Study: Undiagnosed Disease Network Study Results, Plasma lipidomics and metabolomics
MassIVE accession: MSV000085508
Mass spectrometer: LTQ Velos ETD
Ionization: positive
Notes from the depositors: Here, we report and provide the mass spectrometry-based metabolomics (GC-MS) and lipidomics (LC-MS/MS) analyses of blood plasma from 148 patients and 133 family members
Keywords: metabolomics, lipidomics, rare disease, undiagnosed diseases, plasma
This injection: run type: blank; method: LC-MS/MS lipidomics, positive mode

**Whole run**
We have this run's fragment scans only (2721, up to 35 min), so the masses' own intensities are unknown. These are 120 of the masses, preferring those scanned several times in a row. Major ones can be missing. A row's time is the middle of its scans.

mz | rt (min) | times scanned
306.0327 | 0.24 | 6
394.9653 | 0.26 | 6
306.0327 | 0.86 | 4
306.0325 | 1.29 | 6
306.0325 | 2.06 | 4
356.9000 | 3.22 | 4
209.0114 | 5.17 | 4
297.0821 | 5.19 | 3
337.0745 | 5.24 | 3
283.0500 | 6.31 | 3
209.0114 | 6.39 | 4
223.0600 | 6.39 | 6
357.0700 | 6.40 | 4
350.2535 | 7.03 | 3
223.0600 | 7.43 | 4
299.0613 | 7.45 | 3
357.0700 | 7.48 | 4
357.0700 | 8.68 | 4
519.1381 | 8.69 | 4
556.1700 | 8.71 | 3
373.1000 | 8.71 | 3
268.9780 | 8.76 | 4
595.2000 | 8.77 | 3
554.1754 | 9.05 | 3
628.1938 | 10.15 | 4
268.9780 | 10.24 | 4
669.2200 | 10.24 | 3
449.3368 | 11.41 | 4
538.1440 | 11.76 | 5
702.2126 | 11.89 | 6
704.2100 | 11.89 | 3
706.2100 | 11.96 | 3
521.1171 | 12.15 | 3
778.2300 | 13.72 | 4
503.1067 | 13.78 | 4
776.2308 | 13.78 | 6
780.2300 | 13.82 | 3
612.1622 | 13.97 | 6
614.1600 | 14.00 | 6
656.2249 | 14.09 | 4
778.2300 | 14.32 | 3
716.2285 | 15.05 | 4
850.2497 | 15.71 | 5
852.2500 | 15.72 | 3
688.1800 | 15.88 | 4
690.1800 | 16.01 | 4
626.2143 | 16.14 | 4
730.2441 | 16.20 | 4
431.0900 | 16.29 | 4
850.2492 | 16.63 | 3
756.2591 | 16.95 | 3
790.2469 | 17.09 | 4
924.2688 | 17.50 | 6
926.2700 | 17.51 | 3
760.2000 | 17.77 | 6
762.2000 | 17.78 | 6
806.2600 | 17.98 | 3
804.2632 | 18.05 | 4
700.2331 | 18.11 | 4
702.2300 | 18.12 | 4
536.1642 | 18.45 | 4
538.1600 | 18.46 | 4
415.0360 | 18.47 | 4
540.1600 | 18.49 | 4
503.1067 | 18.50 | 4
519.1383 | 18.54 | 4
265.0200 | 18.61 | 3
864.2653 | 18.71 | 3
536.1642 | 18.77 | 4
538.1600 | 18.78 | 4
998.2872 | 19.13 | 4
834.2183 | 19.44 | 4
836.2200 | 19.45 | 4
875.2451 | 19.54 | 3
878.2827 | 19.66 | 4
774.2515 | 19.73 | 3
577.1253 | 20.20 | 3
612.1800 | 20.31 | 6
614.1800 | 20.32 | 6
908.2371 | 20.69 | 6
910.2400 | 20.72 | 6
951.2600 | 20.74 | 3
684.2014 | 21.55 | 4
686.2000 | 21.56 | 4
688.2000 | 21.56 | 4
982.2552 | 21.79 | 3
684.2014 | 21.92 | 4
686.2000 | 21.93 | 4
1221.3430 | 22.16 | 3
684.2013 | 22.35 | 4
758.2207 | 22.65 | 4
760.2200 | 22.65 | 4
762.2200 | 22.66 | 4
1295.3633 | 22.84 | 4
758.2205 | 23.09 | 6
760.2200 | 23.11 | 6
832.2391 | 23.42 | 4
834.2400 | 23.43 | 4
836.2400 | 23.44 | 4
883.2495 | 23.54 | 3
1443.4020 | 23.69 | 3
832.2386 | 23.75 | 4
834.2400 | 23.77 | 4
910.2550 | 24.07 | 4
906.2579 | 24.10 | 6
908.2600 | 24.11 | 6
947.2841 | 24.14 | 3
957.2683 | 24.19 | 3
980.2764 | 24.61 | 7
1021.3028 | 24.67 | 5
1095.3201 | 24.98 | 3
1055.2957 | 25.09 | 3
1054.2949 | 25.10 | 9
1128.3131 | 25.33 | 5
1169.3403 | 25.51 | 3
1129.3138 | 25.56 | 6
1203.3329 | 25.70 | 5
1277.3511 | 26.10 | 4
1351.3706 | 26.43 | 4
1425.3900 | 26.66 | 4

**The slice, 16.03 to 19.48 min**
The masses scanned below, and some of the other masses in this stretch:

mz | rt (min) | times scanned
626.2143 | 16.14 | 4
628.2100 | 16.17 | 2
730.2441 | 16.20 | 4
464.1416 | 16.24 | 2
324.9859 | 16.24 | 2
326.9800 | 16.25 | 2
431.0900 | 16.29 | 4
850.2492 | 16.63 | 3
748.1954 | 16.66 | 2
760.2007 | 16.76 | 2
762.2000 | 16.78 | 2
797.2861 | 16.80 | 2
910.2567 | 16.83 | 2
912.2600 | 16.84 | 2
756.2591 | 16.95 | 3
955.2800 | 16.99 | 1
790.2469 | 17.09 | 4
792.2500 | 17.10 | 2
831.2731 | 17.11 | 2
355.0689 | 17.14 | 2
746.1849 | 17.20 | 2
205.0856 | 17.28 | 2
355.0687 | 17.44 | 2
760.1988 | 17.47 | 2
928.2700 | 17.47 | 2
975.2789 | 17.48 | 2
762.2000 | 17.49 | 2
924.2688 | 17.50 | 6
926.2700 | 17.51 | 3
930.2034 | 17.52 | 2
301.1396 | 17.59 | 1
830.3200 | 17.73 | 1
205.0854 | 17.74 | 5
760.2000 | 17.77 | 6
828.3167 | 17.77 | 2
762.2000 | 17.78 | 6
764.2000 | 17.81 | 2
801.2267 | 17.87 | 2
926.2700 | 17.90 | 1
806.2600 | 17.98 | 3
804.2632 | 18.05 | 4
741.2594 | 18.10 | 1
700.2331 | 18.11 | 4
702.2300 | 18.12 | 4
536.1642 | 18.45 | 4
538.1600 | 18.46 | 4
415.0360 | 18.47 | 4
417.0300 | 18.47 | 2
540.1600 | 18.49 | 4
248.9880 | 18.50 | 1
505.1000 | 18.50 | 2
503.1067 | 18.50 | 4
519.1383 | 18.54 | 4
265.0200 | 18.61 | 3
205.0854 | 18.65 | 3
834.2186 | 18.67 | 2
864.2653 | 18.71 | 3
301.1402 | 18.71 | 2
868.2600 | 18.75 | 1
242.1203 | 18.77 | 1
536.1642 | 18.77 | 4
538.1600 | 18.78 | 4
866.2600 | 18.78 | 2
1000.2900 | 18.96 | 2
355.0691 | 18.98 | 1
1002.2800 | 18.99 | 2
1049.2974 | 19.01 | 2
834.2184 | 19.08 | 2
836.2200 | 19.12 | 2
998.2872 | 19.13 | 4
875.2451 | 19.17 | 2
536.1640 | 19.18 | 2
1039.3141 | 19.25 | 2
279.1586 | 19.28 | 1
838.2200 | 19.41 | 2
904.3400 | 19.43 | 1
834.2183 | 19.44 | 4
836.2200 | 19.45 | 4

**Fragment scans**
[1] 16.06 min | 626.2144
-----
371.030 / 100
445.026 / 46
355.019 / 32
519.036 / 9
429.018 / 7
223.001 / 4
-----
Reads as siloxane background ion. A better scan would help confirm this.

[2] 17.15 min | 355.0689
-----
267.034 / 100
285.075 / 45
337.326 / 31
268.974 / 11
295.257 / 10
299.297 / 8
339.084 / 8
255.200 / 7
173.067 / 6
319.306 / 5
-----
Reads as siloxane background ion. A better scan would help confirm this.

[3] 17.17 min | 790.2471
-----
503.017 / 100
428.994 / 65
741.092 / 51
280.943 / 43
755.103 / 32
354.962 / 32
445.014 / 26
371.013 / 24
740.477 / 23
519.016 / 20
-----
Reads as siloxane background ion. A better scan would help confirm this.

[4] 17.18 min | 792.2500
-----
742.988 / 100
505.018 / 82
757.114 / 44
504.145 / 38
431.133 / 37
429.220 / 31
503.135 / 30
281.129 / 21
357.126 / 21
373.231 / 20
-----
Reads as siloxane background ion. A better scan would help confirm this.

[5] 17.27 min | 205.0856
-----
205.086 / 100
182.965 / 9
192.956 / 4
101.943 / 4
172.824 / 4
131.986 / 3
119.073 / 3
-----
Tentative composition C12H13O3+. A better scan would help confirm this.

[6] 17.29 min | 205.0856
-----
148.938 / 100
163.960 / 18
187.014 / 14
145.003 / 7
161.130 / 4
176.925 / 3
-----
Tentative composition C12H13O3+. A better scan would help confirm this. Much of the strong signal is not assigned to this ion.

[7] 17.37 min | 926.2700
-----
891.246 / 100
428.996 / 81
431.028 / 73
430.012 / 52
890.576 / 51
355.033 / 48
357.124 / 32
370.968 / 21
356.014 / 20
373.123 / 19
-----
Reads as siloxane background ion. A better scan would help confirm this.

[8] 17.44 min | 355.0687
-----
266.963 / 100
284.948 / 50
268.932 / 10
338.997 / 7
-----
Reads as inorganic or metal-containing ion.

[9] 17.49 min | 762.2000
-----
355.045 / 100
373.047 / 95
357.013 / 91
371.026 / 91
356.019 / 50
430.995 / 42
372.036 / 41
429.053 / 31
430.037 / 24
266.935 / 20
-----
Reads as siloxane background ion. A better scan would help confirm this.

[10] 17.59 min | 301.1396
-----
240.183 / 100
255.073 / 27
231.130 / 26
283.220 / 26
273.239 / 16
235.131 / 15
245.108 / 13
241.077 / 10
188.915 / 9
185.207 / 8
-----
Ion formula C16H22NaO4+; adduct and structure open. This ion alone may not settle the call. Much of the strong signal is not assigned to this ion.

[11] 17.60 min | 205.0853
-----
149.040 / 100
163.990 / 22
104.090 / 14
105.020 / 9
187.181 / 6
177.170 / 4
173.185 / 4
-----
Tentative composition C12H13O3+. A better scan would help confirm this.

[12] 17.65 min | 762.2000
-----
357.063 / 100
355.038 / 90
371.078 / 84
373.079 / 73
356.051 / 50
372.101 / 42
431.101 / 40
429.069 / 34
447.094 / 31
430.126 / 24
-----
Reads as siloxane background ion. A better scan would help confirm this.

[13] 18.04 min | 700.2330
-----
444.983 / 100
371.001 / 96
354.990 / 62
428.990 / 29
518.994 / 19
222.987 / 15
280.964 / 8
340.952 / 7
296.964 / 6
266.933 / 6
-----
Reads as siloxane background ion. A better scan would help confirm this.

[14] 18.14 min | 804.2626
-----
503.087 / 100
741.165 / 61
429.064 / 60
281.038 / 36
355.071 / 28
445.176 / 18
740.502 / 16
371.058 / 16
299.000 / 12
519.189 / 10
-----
Reads as siloxane background ion. A better scan would help confirm this.

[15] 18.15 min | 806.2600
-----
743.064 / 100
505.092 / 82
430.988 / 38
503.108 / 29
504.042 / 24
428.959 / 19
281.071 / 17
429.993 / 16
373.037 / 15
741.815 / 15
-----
Reads as siloxane background ion. A better scan would help confirm this.

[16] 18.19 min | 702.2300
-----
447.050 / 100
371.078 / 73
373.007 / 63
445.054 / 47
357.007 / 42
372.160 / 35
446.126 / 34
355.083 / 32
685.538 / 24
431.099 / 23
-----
Reads as siloxane background ion. A better scan would help confirm this.

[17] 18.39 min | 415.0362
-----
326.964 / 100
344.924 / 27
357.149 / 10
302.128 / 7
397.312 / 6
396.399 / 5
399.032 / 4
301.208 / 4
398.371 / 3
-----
Reads as inorganic or metal-containing ion.

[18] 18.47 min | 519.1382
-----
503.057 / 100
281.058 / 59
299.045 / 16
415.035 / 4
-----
Reads as siloxane background ion. A better scan would help confirm this.

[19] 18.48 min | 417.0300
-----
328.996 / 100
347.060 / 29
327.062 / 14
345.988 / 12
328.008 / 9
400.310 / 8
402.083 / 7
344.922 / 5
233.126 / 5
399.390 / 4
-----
Reads as inorganic or metal-containing ion. A better scan would help confirm this.

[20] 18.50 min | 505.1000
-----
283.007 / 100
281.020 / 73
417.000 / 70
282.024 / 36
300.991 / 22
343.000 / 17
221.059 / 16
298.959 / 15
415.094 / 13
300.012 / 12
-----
Reads as siloxane background ion. A better scan would help confirm this.

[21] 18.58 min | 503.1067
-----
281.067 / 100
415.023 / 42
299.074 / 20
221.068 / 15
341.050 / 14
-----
Reads as siloxane background ion. A better scan would help confirm this.

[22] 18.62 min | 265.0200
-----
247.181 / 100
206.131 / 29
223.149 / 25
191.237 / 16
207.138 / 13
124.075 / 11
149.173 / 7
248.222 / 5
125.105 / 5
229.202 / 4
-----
Reads as inorganic or metal-containing ion. A better scan would help confirm this.

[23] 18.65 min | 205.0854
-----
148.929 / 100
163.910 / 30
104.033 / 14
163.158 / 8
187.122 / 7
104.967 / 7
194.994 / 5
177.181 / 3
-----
Tentative composition C12H13O3+. A better scan would help confirm this. Much of the strong signal is not assigned to this ion.

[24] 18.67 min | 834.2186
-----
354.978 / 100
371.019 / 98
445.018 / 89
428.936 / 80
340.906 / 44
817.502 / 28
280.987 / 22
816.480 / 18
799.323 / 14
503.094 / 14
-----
Reads as siloxane background ion. A better scan would help confirm this.

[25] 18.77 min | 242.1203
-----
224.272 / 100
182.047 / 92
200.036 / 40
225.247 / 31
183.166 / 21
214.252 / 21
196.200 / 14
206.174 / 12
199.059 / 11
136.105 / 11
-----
Tentative composition C12H20NO2S+. A better scan would help confirm this. Much of the strong signal is not assigned to this ion.

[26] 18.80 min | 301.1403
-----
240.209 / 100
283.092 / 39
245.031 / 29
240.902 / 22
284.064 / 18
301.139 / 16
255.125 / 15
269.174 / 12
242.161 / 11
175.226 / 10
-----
Ion formula C16H22NaO4+; adduct and structure open. This ion alone may not settle the call. Much of the strong signal is not assigned to this ion.

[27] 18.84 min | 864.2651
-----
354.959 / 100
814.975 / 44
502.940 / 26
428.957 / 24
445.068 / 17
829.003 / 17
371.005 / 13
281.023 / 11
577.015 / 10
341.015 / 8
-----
Reads as siloxane background ion. A better scan would help confirm this.

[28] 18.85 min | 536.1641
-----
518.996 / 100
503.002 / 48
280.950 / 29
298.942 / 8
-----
Reads as siloxane background ion. A better scan would help confirm this.

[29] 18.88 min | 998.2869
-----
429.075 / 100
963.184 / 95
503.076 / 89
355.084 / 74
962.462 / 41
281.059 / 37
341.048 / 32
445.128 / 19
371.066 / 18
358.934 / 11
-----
Reads as siloxane background ion. A better scan would help confirm this.

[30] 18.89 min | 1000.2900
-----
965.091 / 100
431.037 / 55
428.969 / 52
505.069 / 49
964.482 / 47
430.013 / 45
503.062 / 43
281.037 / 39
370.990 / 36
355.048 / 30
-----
Reads as siloxane background ion. A better scan would help confirm this.

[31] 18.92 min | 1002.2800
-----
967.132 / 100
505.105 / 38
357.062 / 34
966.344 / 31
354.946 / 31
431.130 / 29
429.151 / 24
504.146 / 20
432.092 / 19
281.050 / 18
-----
Reads as siloxane background ion. A better scan would help confirm this.

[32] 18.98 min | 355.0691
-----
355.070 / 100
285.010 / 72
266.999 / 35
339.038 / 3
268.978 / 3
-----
Reads as siloxane background ion.

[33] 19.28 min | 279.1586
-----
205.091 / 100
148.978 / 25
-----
C16H23O4+; most likely C16H22O4 as [M+H]+. No structure assigned. Much of the strong signal is not assigned to this ion.

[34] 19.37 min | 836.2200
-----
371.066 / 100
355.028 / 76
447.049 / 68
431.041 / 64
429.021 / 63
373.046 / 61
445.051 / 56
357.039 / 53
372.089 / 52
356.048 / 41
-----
Reads as siloxane background ion. A better scan would help confirm this.

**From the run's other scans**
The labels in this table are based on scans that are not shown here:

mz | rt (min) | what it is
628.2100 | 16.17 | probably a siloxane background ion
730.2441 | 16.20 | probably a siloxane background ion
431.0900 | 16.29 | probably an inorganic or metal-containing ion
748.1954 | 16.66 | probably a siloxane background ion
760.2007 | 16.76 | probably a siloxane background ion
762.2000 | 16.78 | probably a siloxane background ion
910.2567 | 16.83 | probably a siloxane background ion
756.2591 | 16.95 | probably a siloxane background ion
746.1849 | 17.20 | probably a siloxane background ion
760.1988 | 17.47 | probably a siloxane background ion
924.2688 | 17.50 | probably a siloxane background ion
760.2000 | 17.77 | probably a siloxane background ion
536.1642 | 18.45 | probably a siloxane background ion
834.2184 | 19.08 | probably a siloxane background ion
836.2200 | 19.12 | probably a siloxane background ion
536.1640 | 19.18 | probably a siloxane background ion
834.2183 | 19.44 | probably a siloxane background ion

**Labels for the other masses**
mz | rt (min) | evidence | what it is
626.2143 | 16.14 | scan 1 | probably a siloxane background ion
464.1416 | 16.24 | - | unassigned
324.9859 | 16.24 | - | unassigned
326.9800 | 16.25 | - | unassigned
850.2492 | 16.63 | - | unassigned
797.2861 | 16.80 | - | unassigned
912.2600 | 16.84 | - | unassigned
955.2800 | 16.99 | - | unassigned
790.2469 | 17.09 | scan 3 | probably a siloxane background ion
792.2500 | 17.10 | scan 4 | probably a siloxane background ion
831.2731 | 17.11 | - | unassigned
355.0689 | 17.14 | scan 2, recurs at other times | probably a siloxane background ion (perhaps background, or a peak's tail)
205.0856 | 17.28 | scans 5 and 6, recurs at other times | tentatively C12H13O3+ (perhaps background, or a peak's tail)
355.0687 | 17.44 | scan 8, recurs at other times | probably an inorganic or metal-containing ion (perhaps background, or a peak's tail)
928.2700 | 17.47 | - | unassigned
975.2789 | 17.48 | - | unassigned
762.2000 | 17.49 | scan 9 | probably a siloxane background ion
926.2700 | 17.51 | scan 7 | probably a siloxane background ion
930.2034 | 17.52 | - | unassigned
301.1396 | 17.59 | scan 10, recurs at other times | probably C16H22NaO4+ (the spectrum may be mixed) (perhaps background, or a peak's tail)
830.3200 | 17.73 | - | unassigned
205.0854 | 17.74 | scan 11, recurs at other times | tentatively C12H13O3+ (perhaps background, or a peak's tail)
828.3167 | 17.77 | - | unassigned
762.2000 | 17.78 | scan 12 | probably a siloxane background ion
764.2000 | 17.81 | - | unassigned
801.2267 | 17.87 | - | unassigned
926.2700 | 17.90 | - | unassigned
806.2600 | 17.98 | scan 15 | probably a siloxane background ion
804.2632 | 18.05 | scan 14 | probably a siloxane background ion
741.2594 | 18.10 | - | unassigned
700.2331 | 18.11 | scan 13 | probably a siloxane background ion
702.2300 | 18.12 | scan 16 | probably a siloxane background ion
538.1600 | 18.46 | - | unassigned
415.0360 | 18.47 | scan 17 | probably an inorganic or metal-containing ion
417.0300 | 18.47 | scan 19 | probably an inorganic or metal-containing ion
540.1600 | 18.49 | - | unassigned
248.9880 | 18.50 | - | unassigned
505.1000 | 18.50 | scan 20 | probably a siloxane background ion
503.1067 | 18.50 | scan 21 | probably a siloxane background ion
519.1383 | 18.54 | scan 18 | probably a siloxane background ion
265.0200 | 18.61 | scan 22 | probably an inorganic or metal-containing ion
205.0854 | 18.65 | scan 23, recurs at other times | tentatively C12H13O3+ (the spectrum may be mixed) (perhaps background, or a peak's tail)
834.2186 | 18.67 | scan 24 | probably a siloxane background ion
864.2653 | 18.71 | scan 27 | probably a siloxane background ion
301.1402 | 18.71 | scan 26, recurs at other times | probably C16H22NaO4+ (the spectrum may be mixed) (perhaps background, or a peak's tail)
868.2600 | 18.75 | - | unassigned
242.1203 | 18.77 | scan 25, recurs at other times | tentatively C12H20NO2S+ (the spectrum may be mixed) (perhaps background, or a peak's tail)
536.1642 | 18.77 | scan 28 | probably a siloxane background ion
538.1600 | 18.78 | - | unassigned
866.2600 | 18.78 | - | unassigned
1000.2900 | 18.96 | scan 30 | probably a siloxane background ion
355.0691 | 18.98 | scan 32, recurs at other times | probably a siloxane background ion (perhaps background, or a peak's tail)
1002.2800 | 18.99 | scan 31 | probably a siloxane background ion
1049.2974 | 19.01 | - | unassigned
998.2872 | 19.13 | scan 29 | probably a siloxane background ion
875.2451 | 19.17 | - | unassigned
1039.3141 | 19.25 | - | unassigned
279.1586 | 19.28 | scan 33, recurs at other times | probably C16H22O4 [M+H]+ (the spectrum may be mixed) (perhaps background, or a peak's tail)
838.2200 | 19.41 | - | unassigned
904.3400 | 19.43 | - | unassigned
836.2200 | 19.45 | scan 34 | probably a siloxane background ion